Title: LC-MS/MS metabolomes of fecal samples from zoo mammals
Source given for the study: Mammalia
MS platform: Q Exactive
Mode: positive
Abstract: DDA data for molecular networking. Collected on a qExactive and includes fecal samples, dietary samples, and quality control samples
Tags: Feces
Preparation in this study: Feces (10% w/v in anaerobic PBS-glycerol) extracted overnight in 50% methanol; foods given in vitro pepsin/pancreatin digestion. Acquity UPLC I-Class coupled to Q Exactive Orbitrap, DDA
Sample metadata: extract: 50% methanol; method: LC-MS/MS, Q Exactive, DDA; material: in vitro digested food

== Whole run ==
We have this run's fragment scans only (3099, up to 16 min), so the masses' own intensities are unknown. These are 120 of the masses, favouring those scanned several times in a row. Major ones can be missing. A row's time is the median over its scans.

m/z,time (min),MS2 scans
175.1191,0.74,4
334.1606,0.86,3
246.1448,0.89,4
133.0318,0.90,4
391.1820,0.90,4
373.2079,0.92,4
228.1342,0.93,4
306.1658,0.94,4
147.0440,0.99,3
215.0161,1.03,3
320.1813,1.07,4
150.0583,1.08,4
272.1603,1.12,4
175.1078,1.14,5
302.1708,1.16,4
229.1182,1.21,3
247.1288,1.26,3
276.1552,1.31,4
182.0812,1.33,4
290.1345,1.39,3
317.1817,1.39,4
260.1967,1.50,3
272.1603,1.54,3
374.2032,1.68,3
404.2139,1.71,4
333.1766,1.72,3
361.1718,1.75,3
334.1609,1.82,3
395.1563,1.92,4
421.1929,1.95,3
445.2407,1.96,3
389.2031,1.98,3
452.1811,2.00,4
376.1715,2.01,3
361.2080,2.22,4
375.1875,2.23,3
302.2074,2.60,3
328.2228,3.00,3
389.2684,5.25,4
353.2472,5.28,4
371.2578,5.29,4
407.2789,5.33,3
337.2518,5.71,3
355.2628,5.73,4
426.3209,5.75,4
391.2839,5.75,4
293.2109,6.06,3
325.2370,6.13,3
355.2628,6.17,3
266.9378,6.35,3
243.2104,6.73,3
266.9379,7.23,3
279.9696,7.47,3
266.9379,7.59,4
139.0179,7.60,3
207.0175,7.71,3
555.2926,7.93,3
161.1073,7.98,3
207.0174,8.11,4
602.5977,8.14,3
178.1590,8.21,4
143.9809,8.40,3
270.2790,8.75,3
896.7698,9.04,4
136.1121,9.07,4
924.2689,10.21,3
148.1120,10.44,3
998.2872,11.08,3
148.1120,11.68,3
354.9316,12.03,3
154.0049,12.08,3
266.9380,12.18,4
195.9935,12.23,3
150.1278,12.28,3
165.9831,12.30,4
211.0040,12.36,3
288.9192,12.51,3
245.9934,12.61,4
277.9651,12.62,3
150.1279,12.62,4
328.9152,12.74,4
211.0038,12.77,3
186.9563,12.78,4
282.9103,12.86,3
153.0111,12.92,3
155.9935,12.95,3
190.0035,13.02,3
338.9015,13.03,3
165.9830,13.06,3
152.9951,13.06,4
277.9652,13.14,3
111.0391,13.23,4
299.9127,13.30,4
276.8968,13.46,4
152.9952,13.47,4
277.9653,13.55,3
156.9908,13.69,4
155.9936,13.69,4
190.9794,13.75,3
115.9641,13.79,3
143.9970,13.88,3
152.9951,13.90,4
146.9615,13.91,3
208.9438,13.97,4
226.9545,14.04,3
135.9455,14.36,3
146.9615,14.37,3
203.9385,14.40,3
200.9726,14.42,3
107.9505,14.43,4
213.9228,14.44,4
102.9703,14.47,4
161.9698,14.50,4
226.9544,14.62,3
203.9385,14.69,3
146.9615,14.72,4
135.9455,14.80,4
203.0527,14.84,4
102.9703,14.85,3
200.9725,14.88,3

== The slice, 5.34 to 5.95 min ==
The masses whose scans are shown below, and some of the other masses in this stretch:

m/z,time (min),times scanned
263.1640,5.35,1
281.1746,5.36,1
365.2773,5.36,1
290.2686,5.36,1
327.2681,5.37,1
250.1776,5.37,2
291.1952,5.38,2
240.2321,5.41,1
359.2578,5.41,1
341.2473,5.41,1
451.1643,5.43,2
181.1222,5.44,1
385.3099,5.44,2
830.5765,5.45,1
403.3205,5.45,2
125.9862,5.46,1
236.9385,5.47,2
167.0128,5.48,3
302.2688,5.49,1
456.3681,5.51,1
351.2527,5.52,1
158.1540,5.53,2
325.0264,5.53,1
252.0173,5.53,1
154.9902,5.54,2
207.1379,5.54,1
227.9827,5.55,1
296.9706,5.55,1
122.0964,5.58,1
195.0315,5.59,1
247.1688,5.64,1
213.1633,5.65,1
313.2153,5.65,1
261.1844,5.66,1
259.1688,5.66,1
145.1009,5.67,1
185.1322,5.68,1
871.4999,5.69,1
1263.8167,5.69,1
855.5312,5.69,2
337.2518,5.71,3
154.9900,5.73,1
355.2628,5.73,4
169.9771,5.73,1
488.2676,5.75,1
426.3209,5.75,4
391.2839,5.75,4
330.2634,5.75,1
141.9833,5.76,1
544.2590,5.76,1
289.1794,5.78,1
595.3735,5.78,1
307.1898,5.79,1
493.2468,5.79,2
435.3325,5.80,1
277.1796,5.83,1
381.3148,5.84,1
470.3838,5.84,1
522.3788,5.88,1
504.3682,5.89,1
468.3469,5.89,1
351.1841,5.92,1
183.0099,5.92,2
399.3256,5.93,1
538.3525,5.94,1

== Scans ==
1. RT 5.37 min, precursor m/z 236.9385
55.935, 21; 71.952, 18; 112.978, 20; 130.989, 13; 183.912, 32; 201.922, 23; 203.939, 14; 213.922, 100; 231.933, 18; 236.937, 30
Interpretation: Likely inorganic or metal-containing ion. Confidence 0.80.

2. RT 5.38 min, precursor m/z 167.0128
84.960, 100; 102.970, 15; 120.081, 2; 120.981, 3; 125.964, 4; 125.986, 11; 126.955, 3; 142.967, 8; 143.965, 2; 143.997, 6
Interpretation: Likely inorganic or metal-containing ion. Confidence 0.80.

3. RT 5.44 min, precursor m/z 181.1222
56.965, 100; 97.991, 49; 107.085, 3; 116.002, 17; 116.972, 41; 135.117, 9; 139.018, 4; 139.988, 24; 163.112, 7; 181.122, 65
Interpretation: The ion is C11H17O2+. Some main peaks are unassigned, so the spectrum may be mixed.

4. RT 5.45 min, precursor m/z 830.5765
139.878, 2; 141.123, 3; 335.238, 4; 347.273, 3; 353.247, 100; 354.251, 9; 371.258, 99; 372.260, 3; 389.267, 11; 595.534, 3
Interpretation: Tentatively 3-alpha-7-beta-12-keto, CC(CCC(=O)O)C1CCC2C3C(O)CC4CC(O)CCC4(C)C3CC(=O)C12C (C24H38O5, [2M+NH4]+). This ion alone may not settle the call. Confidence 0.58.
Peak formulas, by exact mass: 335.238: C24H31O+; 353.247: C24H33O2+; 371.258: C24H35O3+

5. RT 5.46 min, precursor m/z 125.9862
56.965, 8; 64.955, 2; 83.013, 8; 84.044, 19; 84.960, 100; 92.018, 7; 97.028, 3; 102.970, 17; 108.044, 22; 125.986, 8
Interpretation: Likely calcium adduct ion: CaC3H4NO2+. Confidence 0.65.

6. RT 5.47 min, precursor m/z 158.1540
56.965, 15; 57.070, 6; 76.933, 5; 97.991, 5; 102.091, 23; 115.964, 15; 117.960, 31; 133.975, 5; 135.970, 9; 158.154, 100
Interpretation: The ion is C9H20NO+. A better scan would help confirm this.

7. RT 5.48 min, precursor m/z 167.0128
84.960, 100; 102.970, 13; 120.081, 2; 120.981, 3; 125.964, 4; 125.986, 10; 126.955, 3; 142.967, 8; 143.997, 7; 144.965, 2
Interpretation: Likely inorganic or metal-containing ion. Confidence 0.80.

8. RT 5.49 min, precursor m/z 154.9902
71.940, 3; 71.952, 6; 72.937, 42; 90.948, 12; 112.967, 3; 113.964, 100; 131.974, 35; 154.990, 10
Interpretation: Likely inorganic or metal-containing ion. Confidence 0.80.

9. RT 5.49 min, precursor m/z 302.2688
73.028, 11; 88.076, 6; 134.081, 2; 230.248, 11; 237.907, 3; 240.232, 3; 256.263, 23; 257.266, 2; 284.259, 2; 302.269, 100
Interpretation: Likely formula C17H35NO3 ([M+H]+, ion C17H36NO3+). Confidence 0.73.
Peak formulas, by exact mass: 73.028: C3H5O2+; 88.076: C4H10NO+; 134.081: C5H12NO3+; 230.248: C14H32NO+ loss of C3H4O2; 240.232: C15H30NO+ loss of C2H6O2; 256.263: C16H34NO+ loss of CH2O2; 284.259: C17H34NO2+ loss of H2O; 302.269: C17H36NO3+ (precursor)

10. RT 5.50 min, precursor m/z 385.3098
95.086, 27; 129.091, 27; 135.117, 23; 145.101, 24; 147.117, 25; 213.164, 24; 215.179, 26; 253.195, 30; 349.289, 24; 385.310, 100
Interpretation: The ion is C26H41O2+. Confidence 0.99. Likely class: Steroids and steroid derivatives.
Peak formulas, by exact mass: 95.086: C7H11+; 129.091: C7H13O2+; 135.117: C10H15+; 145.101: C11H13+; 147.117: C11H15+; 213.164: C16H21+; 215.179: C16H23+; 253.195: C19H25+; 349.289: C26H37+ loss of 2 H2O; 385.310: C26H41O2+ (precursor)

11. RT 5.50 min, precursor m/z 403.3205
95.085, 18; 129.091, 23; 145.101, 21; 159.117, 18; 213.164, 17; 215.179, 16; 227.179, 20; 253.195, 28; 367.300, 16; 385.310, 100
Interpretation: The ion is C26H43O3+. Confidence 1.00.
Peak formulas, by exact mass: 95.085: C7H11+; 129.091: C7H13O2+; 145.101: C11H13+; 159.117: C12H15+; 213.164: C16H21+; 215.179: C16H23+; 227.179: C17H23+; 367.300: C26H39O+ loss of 2 H2O; 385.310: C26H41O2+ loss of H2O

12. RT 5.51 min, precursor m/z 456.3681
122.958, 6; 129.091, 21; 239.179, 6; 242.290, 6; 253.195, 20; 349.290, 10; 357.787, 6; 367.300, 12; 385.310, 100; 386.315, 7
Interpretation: Likely formula C26H46O5 ([M+NH4]+, ion C26H50NO5+). Confidence 0.94. Likely class: Steroids and steroid derivatives.
Peak formulas, by exact mass: 129.091: C7H13O2+; 239.179: C18H23+; 367.300: C26H39O+; 385.310: C26H41O2+
Candidates for C26H46O5 [M+NH4]+, with the chance of each: CC(O)C(O)CCC(C)C1CCC2C3C(O)CC4CC(O)CCC4(C)C3CC(O)C12C (0.25); CC(CCC(O)CCO)C1CCC2C3C(O)CC4CC(O)CCC4(C)C3CC(O)C12C (0.22); CC(CC(O)CCCO)C1CCC2C3C(O)CC4CC(O)CCC4(C)C3CC(O)C12C (0.03); something else (0.50)

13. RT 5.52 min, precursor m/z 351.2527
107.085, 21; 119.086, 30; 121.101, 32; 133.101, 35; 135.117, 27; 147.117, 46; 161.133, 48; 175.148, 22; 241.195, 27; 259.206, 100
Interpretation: The ion is C21H35O4+. Confidence 1.00.
Peak formulas, by exact mass: 107.085: C8H11+; 119.086: C9H11+; 121.101: C9H13+; 133.101: C10H13+; 135.117: C10H15+; 147.117: C11H15+; 161.133: C12H17+; 175.148: C13H19+; 241.195: C18H25+; 259.206: C18H27O+ loss of C3H8O3

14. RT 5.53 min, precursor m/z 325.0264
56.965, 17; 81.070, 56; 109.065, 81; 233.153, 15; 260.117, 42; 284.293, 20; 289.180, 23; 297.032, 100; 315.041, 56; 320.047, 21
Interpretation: Losses from the precursor: CO to 297.032. Low-mass fragments fit 109.065 C7H9O+, 81.070 C6H9+.

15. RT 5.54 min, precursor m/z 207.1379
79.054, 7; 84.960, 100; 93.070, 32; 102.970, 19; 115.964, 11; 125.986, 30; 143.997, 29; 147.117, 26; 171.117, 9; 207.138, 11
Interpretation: The ion is C13H19O2+. Some main peaks are unassigned, so the spectrum may be mixed.

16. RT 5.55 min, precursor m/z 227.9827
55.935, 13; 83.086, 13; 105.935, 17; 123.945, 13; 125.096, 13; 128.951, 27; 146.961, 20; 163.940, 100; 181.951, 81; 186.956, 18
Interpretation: Likely inorganic or metal-containing ion. Confidence 0.80.

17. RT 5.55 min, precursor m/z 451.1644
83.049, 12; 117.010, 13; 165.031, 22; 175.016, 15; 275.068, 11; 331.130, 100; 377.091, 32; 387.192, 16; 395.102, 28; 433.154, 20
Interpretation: Losses from the precursor: H2O to 433.154, C4H8 to 395.102. Low-mass fragments fit 83.049 C5H7O+. Candidate ion formulas, none certain: C24H29NaO5P+, score 0.13.

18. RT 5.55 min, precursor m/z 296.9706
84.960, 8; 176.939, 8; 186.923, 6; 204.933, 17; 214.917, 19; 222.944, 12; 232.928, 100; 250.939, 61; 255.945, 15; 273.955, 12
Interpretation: Likely inorganic or metal-containing ion. Confidence 0.80.

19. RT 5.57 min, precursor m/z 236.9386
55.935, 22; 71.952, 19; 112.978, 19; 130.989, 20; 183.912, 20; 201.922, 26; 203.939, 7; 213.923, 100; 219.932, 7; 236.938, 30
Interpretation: Likely inorganic or metal-containing ion. Confidence 0.80.

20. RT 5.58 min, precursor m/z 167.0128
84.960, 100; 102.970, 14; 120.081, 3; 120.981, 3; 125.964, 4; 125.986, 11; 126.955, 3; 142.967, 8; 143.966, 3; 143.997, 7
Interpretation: Likely inorganic or metal-containing ion. Confidence 0.80.

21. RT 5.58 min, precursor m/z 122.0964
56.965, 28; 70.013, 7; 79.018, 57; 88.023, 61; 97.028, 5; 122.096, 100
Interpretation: Ion formula probably C8H12N+. This spectrum alone may not be enough to confirm it. Some main peaks are unassigned, so the spectrum may be mixed.

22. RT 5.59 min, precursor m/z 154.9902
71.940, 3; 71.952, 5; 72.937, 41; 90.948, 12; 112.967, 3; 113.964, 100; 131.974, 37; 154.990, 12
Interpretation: Likely inorganic or metal-containing ion. Confidence 0.80.

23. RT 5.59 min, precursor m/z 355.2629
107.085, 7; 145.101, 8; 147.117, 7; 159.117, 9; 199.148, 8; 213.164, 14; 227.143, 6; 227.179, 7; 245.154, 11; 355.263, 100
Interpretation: The ion is C24H35O2+. Confidence 1.00. Likely class: Steroids and steroid derivatives.
Peak formulas, by exact mass: 107.085: C8H11+; 145.101: C11H13+; 147.117: C11H15+; 159.117: C12H15+; 199.148: C15H19+; 213.164: C16H21+; 227.143: C16H19O+; 227.179: C17H23+; 245.154: C16H21O2+; 355.263: C24H35O2+ (precursor)

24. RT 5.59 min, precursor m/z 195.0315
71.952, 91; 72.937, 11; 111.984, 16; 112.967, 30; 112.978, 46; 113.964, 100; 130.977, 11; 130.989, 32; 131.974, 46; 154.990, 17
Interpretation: Likely inorganic or metal-containing ion. Confidence 0.80.

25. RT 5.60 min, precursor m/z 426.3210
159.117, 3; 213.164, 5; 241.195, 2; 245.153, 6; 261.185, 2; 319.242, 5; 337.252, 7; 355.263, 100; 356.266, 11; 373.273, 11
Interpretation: cholic acid, C24H40O5, [M+NH4]+, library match (level 2). SMILES O=C(O)CCC(C)C1CCC2C3C(O)CC4CC(O)CCC4(C)C3CC(O)C12C Isomers are not excluded.
Peak formulas, by exact mass: 159.117: C12H15+; 213.164: C16H21+; 337.252: C24H33O+; 355.263: C24H35O2+; 373.273: C24H37O3+ loss of 2 H2O + NH3

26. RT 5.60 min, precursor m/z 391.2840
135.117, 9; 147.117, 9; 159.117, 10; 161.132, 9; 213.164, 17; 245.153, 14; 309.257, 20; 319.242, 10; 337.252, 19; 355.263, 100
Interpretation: C24H40O5, seen as [M+H-H2O]+. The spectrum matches cholic acid, CC(CCC(=O)O)C1CCC2C3C(O)CC4CC(O)CCC4(C)C3CC(O)C12C (MSI level 2). The spectrum does not separate it from 6a,12a-Dihydroxylithocholic acid (CC(CCC(=O)O)C1CCC2C3CC(O)C4CC(O)CCC4(C)C3CC(O)C12C). Compound class: Steroids and steroid derivatives.
Peak formulas, by exact mass: 135.117: C10H15+; 147.117: C11H15+; 159.117: C12H15+; 161.132: C12H17+; 213.164: C16H21+; 245.153: C16H21O2+; 309.257: C23H33+; 319.242: C24H31+; 337.252: C24H33O+ loss of 3 H2O; 355.263: C24H35O2+ loss of 2 H2O

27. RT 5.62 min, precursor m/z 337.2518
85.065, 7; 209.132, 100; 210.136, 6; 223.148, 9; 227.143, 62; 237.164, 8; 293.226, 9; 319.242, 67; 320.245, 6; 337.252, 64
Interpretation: Ion formula probably C24H33O+. Confidence 0.84.
Peak formulas, by exact mass: 85.065: C5H9O+; 209.132: C16H17+; 223.148: C17H19+; 227.143: C16H19O+; 237.164: C18H21+; 293.226: C22H29+ loss of C2H4O; 319.242: C24H31+ loss of H2O; 337.252: C24H33O+ (precursor)

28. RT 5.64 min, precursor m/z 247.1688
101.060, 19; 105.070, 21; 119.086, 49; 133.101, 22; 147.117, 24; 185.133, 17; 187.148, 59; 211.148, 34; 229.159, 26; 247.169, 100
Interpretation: The ion is C16H23O2+. Confidence 1.00.
Peak formulas, by exact mass: 101.060: C5H9O2+; 105.070: C8H9+; 119.086: C9H11+; 133.101: C10H13+; 147.117: C11H15+; 185.133: C14H17+ loss of C2H6O2; 187.148: C14H19+ loss of C2H4O2; 211.148: C16H19+ loss of 2 H2O; 229.159: C16H21O+ loss of H2O; 247.169: C16H23O2+ (precursor)

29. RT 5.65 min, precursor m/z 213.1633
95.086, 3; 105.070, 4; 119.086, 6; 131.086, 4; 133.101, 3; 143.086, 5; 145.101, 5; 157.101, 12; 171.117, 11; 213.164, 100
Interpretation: The ion is C16H21+. Confidence 1.00.
Peak formulas, by exact mass: 95.086: C7H11+; 105.070: C8H9+; 119.086: C9H11+ loss of C7H10; 131.086: C10H11+ loss of C6H10; 133.101: C10H13+ loss of C6H8; 143.086: C11H11+ loss of C5H10; 145.101: C11H13+ loss of C5H8; 157.101: C12H13+ loss of C4H8; 171.117: C13H15+ loss of C3H6; 213.164: C16H21+ (precursor)

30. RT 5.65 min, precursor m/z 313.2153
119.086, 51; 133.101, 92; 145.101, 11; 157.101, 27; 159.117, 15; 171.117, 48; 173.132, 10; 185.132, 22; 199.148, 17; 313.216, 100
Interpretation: Ion formula probably C21H29O2+. Confidence 0.81.
Peak formulas, by exact mass: 119.086: C9H11+; 133.101: C10H13+; 145.101: C11H13+; 157.101: C12H13+; 159.117: C12H15+; 171.117: C13H15+; 173.132: C13H17+; 185.132: C14H17+; 199.148: C15H19+; 313.216: C21H29O2+ (precursor)

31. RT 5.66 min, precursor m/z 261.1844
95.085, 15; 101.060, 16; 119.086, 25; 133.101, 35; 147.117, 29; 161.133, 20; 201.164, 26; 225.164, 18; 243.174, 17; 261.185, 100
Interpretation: The ion is C17H25O2+. Confidence 1.00.
Peak formulas, by exact mass: 95.085: C7H11+; 101.060: C5H9O2+; 119.086: C9H11+; 133.101: C10H13+; 147.117: C11H15+; 161.133: C12H17+; 201.164: C15H21+ loss of C2H4O2; 225.164: C17H21+ loss of 2 H2O; 243.174: C17H23O+ loss of H2O; 261.185: C17H25O2+ (precursor)

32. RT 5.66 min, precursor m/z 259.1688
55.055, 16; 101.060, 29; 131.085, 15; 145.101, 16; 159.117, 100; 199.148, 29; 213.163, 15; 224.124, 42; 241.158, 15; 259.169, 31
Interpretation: The ion is C17H23O2+. Confidence 0.99.
Peak formulas, by exact mass: 55.055: C4H7+; 101.060: C5H9O2+; 131.085: C10H11+; 145.101: C11H13+; 159.117: C12H15+; 199.148: C15H19+ loss of C2H4O2; 213.163: C16H21+ loss of CH2O2; 241.158: C17H21O+ loss of H2O; 259.169: C17H23O2+ (precursor)

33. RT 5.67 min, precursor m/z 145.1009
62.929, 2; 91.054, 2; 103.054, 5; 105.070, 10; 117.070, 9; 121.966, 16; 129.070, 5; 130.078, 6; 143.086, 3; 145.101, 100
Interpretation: The ion is C11H13+. Confidence 1.00.
Peak formulas, by exact mass: 91.054: C7H7+ loss of C4H6; 103.054: C8H7+ loss of C3H6; 105.070: C8H9+ loss of C3H4; 117.070: C9H9+ loss of C2H4; 129.070: C10H9+ loss of CH4; 130.078: C10H10+•; 145.101: C11H13+ (precursor)

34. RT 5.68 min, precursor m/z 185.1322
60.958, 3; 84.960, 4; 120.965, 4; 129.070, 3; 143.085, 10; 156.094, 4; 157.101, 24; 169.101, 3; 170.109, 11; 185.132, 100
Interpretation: The ion is C14H17+. Confidence 1.00.
Peak formulas, by exact mass: 129.070: C10H9+ loss of C4H8; 143.085: C11H11+ loss of C3H6; 156.094: C12H12+•; 157.101: C12H13+ loss of C2H4; 169.101: C13H13+ loss of CH4; 170.109: C13H14+•; 185.132: C14H17+ (precursor)

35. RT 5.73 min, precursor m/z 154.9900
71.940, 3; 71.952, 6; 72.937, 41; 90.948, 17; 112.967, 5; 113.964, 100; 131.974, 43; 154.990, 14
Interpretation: Likely inorganic or metal-containing ion. Confidence 0.80.

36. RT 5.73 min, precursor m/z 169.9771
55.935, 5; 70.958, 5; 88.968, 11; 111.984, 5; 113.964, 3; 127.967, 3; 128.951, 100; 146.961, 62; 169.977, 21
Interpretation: Likely inorganic or metal-containing ion. Confidence 0.80.

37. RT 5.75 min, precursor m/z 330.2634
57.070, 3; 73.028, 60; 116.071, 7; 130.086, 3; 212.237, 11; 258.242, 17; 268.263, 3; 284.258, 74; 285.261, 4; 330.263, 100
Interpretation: The ion is C18H36NO4+. Confidence 0.96. Likely class: Carboxylic acids and derivatives.
Peak formulas, by exact mass: 57.070: C4H9+; 73.028: C3H5O2+; 116.071: C5H10NO2+; 212.237: C14H30N+; 258.242: C15H32NO2+ loss of C3H4O2; 268.263: C17H34NO+ loss of CH2O3; 284.258: C17H34NO2+ loss of CH2O2; 330.263: C18H36NO4+ (precursor)

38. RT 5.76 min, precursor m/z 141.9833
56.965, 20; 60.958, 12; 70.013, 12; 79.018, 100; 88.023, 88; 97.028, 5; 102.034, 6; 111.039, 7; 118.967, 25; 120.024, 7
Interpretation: Low-mass fragments fit 79.018 C5H3O+.

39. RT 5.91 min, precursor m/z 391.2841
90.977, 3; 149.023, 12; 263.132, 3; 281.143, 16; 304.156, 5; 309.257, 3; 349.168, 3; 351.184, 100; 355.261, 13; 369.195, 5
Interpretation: The ion is C24H39O4+. A better scan would help confirm this. Some main peaks are unassigned, so the spectrum may be mixed.

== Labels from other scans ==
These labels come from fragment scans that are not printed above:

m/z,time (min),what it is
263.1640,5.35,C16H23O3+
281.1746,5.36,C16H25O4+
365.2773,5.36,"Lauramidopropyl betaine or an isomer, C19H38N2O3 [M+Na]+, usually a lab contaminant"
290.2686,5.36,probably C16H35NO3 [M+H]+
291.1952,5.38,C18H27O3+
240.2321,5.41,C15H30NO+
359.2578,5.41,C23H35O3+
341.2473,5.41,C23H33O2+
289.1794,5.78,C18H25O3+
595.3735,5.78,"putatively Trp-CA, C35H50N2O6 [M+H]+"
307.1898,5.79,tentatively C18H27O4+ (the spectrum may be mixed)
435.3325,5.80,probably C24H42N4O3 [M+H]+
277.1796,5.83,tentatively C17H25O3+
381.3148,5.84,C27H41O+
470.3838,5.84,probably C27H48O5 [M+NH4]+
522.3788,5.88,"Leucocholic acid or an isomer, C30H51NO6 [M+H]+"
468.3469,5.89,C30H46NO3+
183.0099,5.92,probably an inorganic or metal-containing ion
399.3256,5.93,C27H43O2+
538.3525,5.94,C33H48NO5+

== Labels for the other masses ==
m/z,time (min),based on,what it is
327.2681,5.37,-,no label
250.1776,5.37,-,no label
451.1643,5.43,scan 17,no label
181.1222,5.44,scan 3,probably C11H17O2+ (the spectrum may be mixed)
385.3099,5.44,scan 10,C26H41O2+
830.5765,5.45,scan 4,"tentatively 3-alpha-7-beta-12-keto, C24H38O5 [2M+NH4]+"
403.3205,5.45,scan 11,C26H43O3+
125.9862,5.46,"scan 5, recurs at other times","probably a calcium adduct ion (perhaps background, or a peak's tail)"
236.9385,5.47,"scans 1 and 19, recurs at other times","probably an inorganic or metal-containing ion (perhaps background, or a peak's tail)"
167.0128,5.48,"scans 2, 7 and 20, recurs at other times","probably an inorganic or metal-containing ion (perhaps background, or a peak's tail)"
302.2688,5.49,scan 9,probably C17H35NO3 [M+H]+
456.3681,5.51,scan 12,probably C26H46O5 [M+NH4]+
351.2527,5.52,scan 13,C21H35O4+
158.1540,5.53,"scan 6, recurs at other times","probably C9H20NO+ (perhaps background, or a peak's tail)"
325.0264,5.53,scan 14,no label
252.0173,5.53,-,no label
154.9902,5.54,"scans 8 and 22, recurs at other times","probably an inorganic or metal-containing ion (perhaps background, or a peak's tail)"
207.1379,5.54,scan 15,probably C13H19O2+ (the spectrum may be mixed)
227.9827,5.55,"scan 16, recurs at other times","probably an inorganic or metal-containing ion (perhaps background, or a peak's tail)"
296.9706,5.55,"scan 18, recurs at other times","probably an inorganic or metal-containing ion (perhaps background, or a peak's tail)"
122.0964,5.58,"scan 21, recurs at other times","tentatively C8H12N+ (the spectrum may be mixed) (perhaps background, or a peak's tail)"
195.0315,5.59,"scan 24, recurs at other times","probably an inorganic or metal-containing ion (perhaps background, or a peak's tail)"
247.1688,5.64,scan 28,C16H23O2+
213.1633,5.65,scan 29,C16H21+
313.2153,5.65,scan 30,tentatively C21H29O2+
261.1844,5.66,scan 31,C17H25O2+
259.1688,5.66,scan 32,C17H23O2+
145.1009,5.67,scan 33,C11H13+
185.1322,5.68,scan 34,C14H17+
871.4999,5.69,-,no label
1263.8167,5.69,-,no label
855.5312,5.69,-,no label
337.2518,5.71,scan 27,tentatively C24H33O+
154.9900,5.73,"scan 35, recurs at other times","probably an inorganic or metal-containing ion (perhaps background, or a peak's tail)"
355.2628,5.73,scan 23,C24H35O2+
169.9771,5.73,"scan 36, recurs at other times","probably an inorganic or metal-containing ion (perhaps background, or a peak's tail)"
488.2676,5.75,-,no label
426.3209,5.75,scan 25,"putatively cholic acid, C24H40O5 [M+NH4]+"
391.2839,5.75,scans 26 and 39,"putatively cholic acid or an isomer, C24H40O5 [M+H-H2O]+"
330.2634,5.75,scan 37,C18H36NO4+
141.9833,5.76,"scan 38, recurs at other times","no label (perhaps background, or a peak's tail)"
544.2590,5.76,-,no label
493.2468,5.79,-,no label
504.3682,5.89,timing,probably [M+H-H2O]+ of the molecule that gives 522.3788 (Leucocholic acid or an isomer)
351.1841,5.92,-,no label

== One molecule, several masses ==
- At 5.88 min, 2 masses probably come from one molecule, Leucocholic acid or an isomer (C30H51NO6): 522.3788 [M+H]+ and 504.3682 [M+H-H2O]+.